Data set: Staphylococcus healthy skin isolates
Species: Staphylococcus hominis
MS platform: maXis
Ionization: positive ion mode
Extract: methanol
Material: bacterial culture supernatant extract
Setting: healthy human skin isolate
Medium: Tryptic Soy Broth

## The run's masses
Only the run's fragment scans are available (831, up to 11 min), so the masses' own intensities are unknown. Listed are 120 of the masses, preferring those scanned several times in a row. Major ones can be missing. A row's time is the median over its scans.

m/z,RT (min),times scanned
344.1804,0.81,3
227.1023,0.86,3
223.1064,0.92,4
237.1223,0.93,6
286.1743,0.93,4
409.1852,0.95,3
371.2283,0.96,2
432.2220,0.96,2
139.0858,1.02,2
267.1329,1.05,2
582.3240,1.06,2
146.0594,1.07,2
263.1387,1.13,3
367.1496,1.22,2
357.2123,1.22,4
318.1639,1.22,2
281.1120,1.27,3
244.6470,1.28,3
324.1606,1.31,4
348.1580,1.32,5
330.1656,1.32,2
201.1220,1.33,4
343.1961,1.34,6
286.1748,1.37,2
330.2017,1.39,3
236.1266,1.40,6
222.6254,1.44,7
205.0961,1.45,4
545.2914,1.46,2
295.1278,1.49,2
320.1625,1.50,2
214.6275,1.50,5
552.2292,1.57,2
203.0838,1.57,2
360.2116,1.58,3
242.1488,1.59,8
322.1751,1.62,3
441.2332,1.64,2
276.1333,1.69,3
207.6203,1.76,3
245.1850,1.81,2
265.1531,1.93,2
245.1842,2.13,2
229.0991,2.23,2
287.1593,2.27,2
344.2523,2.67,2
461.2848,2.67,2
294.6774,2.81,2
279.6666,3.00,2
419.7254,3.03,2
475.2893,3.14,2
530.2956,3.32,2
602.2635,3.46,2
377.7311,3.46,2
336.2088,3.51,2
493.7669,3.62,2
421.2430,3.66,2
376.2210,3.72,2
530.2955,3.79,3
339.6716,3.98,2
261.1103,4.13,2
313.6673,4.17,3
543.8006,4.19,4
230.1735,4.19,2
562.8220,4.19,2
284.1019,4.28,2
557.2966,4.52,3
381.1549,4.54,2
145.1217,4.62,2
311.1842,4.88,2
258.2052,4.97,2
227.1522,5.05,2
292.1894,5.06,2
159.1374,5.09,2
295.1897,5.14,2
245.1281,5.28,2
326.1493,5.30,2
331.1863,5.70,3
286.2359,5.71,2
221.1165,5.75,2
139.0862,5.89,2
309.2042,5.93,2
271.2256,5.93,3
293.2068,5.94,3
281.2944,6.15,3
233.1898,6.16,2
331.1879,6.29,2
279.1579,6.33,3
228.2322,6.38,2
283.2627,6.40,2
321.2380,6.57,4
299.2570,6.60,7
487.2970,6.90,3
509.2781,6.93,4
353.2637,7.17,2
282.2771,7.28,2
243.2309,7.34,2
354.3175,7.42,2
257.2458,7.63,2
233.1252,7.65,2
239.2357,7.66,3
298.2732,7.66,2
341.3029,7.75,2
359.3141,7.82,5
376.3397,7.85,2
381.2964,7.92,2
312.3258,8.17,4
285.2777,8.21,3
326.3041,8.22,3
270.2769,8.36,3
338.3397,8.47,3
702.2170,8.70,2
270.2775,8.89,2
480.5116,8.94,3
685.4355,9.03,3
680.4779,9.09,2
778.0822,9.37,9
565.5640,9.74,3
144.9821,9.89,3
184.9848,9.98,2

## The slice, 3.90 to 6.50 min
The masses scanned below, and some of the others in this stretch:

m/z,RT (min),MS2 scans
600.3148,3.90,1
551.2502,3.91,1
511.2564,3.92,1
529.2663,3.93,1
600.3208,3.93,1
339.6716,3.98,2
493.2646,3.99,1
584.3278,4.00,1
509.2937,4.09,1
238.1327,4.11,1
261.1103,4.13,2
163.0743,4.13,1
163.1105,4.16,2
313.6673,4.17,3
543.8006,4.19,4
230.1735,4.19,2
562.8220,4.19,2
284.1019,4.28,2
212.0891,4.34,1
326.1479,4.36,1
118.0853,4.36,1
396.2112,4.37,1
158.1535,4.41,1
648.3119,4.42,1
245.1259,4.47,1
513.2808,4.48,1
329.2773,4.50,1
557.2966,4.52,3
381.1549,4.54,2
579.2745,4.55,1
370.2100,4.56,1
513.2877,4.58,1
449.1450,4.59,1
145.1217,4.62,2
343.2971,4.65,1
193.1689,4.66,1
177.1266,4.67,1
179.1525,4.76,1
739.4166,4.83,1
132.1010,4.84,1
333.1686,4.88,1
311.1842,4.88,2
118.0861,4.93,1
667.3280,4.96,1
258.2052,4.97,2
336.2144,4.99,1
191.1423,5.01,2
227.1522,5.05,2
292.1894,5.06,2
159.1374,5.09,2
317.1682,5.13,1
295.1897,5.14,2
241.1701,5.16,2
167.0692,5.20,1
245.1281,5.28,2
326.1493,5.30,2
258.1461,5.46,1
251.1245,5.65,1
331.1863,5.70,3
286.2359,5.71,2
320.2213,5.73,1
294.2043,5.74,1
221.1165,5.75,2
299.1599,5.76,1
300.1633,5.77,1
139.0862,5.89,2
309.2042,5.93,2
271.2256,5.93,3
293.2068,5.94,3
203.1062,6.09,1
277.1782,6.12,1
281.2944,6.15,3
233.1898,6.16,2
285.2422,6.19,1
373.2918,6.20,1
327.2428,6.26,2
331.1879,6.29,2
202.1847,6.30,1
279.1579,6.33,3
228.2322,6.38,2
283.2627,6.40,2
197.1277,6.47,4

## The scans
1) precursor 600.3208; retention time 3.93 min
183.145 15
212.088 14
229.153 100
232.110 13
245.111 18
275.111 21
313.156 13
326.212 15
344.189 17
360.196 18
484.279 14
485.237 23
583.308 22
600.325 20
Unassigned.

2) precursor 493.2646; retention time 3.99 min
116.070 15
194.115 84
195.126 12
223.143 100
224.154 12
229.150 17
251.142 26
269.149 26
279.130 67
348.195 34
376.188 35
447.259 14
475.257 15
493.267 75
C24H37N4O7+; most likely C24H36N4O7 as [M+H]+. No structure assigned.
Annotated peaks: 116.070: C5H10NO2+; 223.143: C12H19N2O2+; 269.149: C13H21N2O4+; 279.130: C9H19N4O6+; 376.188: C19H26N3O5+; 447.259: C23H35N4O5+ (loss of CH2O2); 475.257: C24H35N4O6+ (loss of H2O); 493.267: C24H37N4O7+ (precursor)

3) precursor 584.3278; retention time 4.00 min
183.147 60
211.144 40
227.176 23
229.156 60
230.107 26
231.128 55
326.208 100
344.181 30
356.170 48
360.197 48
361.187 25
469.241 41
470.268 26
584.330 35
Not annotated.

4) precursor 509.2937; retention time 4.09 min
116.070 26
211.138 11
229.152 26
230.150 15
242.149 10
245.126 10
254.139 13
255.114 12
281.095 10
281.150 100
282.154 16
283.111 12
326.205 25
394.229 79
Small ions: 116.070 C5H10NO2+.

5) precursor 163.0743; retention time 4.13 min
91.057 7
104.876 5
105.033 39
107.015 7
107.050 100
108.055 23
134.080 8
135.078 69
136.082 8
Composition C10H11O2+; not identified further. This scan alone may not settle the call.
Annotated peaks: 105.033: C7H5O+ (loss of C3H6O); 107.050: C7H7O+ (loss of C3H4O)

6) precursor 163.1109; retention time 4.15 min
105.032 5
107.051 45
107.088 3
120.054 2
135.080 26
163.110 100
Composition C11H15O+; not identified further. This scan alone may not settle the call.

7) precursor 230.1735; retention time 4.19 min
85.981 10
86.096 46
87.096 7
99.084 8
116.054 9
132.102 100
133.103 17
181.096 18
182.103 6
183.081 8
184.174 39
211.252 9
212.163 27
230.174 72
C12H24NO3+; most likely C12H23NO3 as [M+H]+. No structure assigned. Likely class: Carboxylic acids and derivatives. This scan alone may not settle the call.
Annotated peaks: 86.096: C5H12N+; 132.102: C6H14NO2+ (loss of C6H10O); 212.163: C12H22NO2+ (loss of H2O); 230.174: C12H24NO3+ (precursor)

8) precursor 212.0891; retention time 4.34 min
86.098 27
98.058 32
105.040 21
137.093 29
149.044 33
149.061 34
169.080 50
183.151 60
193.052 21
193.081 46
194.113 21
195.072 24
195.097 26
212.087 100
Tentative composition C13H11N2O+. What was isolated is the M+1 isotope of that ion.

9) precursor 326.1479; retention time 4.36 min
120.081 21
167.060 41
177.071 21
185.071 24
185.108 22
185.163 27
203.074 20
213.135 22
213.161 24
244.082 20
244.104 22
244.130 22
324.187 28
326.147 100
Tentative composition C18H20N3O3+. This scan alone may not settle the call.

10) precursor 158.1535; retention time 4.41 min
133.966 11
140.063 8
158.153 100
Tentative composition C9H20NO+. This scan alone may not settle the call.

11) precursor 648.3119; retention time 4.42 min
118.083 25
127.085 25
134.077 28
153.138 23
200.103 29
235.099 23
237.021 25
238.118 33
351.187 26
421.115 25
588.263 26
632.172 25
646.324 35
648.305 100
C31H43N7NaO7+; most likely C31H43N7O7 as [M+Na]+. No structure assigned. This ion alone may not settle the call.
Annotated peaks: 153.138: C9H17N2+; 648.305: C31H43N7NaO7+ (precursor)

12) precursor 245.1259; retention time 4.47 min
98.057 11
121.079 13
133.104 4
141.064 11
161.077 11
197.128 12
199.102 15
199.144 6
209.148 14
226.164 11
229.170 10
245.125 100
Tentative composition C14H17N2O2+. This scan alone may not settle the call.

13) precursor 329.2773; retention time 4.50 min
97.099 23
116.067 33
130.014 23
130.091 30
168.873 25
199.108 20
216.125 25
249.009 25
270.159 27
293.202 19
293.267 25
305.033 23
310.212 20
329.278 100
Tentative composition C18H37N2O3+. This scan alone may not settle the call. Some main peaks are unassigned, so the spectrum may be mixed.

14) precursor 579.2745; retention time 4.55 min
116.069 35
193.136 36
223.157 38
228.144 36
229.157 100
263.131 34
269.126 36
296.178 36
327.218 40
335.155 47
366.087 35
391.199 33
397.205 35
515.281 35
Tentative composition C29H40N4NaO7+. This ion alone may not settle the call.

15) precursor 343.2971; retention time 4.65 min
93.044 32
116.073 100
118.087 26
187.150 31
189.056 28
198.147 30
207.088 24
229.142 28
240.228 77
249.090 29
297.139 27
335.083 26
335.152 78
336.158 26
Tentative composition C19H39N2O3+. This scan alone may not settle the call. Some main peaks are unassigned, so the spectrum may be mixed.

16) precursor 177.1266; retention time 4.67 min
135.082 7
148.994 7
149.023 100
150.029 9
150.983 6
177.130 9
Tentative composition C10H18NaO+. This ion alone may not settle the call. Some main peaks are unassigned, so the spectrum may be mixed.

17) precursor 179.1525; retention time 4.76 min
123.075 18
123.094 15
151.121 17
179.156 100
Tentative composition C11H19N2+. This scan alone may not settle the call.

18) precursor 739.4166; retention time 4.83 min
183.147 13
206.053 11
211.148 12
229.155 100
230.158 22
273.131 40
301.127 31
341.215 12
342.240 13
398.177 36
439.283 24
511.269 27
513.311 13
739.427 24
C37H55N8O8+; most likely C37H54N8O8 as [M+H]+. No structure assigned. This scan alone may not settle the call.
Annotated peaks: 211.148: C16H19+; 229.155: C11H21N2O3+

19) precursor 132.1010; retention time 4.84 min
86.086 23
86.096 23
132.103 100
C6H14NO2+; most likely C6H13NO2 as [M+H]+. No structure assigned. Likely class: Carboxylic acids and derivatives. This scan alone may not settle the call.
Candidates for C6H13NO2 [M+H]+, with the chance of each: 24% Isoleucine, CCC(C)C(N)C(=O)O; 3% Leucine, CC(C)CC(N)C(=O)O; 73% not listed
Annotated peaks: 86.096: C5H12N+ (loss of CH2O2); 132.103: C6H14NO2+ (precursor)

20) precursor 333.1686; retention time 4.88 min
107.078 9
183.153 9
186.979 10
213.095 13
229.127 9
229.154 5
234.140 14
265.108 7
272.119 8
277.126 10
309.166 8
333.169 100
Tentative composition C17H26NaO5+. This ion alone may not settle the call.

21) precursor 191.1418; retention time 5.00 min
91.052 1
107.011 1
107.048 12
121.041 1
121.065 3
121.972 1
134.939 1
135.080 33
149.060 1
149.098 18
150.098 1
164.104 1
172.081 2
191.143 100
Composition C13H19O+; not identified further. This scan alone may not settle the call.
Annotated peaks: 107.048: C7H7O+ (loss of C6H12); 121.065: C8H9O+ (loss of C5H10); 135.080: C9H11O+ (loss of C4H8); 191.143: C13H19O+ (precursor)

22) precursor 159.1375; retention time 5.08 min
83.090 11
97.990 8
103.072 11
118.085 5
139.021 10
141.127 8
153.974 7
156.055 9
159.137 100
C9H19O2+; most likely C9H18O2 as [M+H]+. No structure assigned.

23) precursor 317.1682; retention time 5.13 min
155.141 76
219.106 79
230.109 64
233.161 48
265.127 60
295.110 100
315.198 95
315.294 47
Composition C17H26NaO4+; not identified further. This ion alone may not settle the call.

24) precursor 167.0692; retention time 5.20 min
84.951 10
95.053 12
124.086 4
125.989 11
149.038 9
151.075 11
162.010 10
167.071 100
Tentative composition C9H11O3+. This scan alone may not settle the call.

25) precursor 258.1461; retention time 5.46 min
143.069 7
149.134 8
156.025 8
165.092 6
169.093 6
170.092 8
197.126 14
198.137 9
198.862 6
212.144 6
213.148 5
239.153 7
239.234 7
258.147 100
Tentative composition C16H20NO2+. This scan alone may not settle the call.

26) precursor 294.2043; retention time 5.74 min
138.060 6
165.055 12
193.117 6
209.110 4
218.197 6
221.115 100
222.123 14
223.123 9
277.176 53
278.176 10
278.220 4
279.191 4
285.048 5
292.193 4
C17H28NO3+; most likely C17H24O3 as [M+NH4]+. No structure assigned.
Candidates for C17H24O3 [M+NH4]+, with the chance of each: 12% 3,5-Di-tert-butyl-4-hydroxycinnamic acid, (E)-, CC(C)(C)c1cc(C=CC(=O)O)cc(C(C)(C)C)c1O; 88% not listed
Annotated peaks: 165.055: C9H9O3+; 221.115: C13H17O3+ (loss of C4H11N); 277.176: C17H25O3+ (loss of NH3); 278.176: C16H24NO3+ (loss of CH4)

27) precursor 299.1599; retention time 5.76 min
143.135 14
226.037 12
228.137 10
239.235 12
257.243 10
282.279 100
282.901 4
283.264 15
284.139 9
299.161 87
Appears at about the same time as scan 26, and together they fit one molecule, C17H24O3, as [M+NH4]+ there and [M+Na]+ here. That would make the ion C17H24NaO3+.

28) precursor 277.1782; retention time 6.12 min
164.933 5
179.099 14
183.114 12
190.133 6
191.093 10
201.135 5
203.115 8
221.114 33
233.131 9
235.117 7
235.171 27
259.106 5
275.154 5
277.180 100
Tentative composition C17H25O3+. This scan alone may not settle the call.

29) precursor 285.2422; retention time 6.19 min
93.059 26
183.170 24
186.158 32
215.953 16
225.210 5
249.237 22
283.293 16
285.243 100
Tentative composition C17H33O3+. This scan alone may not settle the call.

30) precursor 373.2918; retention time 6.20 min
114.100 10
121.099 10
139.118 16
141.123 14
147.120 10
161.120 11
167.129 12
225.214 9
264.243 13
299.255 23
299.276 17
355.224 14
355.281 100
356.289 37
Tentative composition C21H41O5+. This scan alone may not settle the call.
Annotated peaks: 299.255: C18H35O3+ (loss of C3H6O2); 355.281: C21H39O4+ (loss of H2O)

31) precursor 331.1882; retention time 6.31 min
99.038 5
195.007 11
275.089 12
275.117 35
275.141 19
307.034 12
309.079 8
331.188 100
Tentative composition C20H27O4+. This scan alone may not settle the call.

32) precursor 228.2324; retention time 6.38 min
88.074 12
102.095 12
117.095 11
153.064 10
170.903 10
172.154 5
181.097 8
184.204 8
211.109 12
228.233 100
Tentative composition C14H30NO+.

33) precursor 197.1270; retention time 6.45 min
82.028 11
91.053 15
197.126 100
C10H17N2O2+; most likely C10H16N2O2 as [M+H]+. No structure assigned. This scan alone may not settle the call.
Annotated peaks: 82.028: C4H4NO+; 91.053: C7H7+

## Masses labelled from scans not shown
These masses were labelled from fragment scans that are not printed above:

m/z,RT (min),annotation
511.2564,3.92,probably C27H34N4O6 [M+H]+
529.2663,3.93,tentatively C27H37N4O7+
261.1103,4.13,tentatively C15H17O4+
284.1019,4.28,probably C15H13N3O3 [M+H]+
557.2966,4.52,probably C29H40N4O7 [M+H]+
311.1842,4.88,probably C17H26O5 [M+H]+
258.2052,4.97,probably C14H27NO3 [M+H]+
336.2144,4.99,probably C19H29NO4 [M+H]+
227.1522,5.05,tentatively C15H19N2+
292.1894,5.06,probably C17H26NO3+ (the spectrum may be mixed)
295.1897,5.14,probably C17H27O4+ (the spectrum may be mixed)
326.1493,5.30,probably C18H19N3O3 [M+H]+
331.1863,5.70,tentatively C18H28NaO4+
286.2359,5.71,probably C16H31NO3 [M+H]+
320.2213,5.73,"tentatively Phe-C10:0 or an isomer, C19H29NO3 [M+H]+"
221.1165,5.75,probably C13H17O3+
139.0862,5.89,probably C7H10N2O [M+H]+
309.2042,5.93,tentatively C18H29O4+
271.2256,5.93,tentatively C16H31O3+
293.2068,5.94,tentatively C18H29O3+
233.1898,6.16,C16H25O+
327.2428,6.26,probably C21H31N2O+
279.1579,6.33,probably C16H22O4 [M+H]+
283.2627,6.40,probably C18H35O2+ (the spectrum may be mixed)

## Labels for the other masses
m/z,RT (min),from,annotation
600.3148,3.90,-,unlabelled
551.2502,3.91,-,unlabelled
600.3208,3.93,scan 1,unlabelled
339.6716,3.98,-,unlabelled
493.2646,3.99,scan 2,probably C24H36N4O7 [M+H]+
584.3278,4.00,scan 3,unlabelled
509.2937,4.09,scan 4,unlabelled
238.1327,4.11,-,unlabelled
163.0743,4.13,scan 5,probably C10H11O2+
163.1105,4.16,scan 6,probably C11H15O+
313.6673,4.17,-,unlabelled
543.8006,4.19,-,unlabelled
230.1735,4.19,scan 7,probably C12H23NO3 [M+H]+
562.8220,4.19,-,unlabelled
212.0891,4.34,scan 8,perhaps an isotope peak of C13H11N2O+
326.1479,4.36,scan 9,tentatively C18H20N3O3+
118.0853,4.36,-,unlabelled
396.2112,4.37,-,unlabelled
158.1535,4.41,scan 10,tentatively C9H20NO+
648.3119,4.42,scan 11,probably C31H43N7O7 [M+Na]+
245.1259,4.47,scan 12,tentatively C14H17N2O2+
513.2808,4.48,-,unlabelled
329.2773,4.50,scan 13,tentatively C18H37N2O3+ (the spectrum may be mixed)
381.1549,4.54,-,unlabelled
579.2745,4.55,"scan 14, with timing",probably [M+Na]+ of the molecule that gives 557.2966 (C29H40N4O7)
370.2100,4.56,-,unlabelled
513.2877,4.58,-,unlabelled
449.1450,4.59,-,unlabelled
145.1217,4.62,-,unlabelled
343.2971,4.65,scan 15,tentatively C19H39N2O3+ (the spectrum may be mixed)
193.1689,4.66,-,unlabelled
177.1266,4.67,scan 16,tentatively C10H18NaO+ (the spectrum may be mixed)
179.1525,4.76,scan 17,tentatively C11H19N2+
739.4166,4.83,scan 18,probably C37H54N8O8 [M+H]+
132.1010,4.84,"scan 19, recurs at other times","probably C6H13NO2 [M+H]+ (perhaps background, or a peak's tail)"
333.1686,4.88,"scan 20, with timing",probably [M+Na]+ of the molecule that gives 311.1842 (C17H26O5)
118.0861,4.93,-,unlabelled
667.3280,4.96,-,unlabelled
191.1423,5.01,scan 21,probably C13H19O+
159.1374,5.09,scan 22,probably C9H18O2 [M+H]+
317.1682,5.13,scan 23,probably C17H26NaO4+
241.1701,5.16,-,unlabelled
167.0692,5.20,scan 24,tentatively C9H11O3+
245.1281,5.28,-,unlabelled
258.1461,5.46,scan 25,tentatively C16H20NO2+
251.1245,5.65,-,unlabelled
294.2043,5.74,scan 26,probably C17H24O3 [M+NH4]+
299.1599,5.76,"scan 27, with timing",probably [M+Na]+ of the molecule that gives 294.2043 (C17H24O3)
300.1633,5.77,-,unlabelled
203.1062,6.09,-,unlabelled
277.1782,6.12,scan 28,tentatively C17H25O3+
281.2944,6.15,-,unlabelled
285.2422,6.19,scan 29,tentatively C17H33O3+
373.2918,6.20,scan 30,tentatively C21H41O5+
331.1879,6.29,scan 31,tentatively C20H27O4+
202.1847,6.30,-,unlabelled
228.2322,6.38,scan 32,tentatively C14H30NO+
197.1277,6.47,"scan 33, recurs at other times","probably C10H16N2O2 [M+H]+ (perhaps background, or a peak's tail)"

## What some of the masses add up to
- At 4.52 min, 2 masses probably come from one molecule, C29H40N4O7: 557.2966 [M+H]+ and 579.2745 [M+Na]+.
- At 4.88 min, 2 masses probably come from one molecule, C17H26O5: 311.1842 [M+H]+ and 333.1686 [M+Na]+.
- At 5.74 min, 2 masses probably come from one molecule, C17H24O3: 294.2043 [M+NH4]+ and 299.1599 [M+Na]+.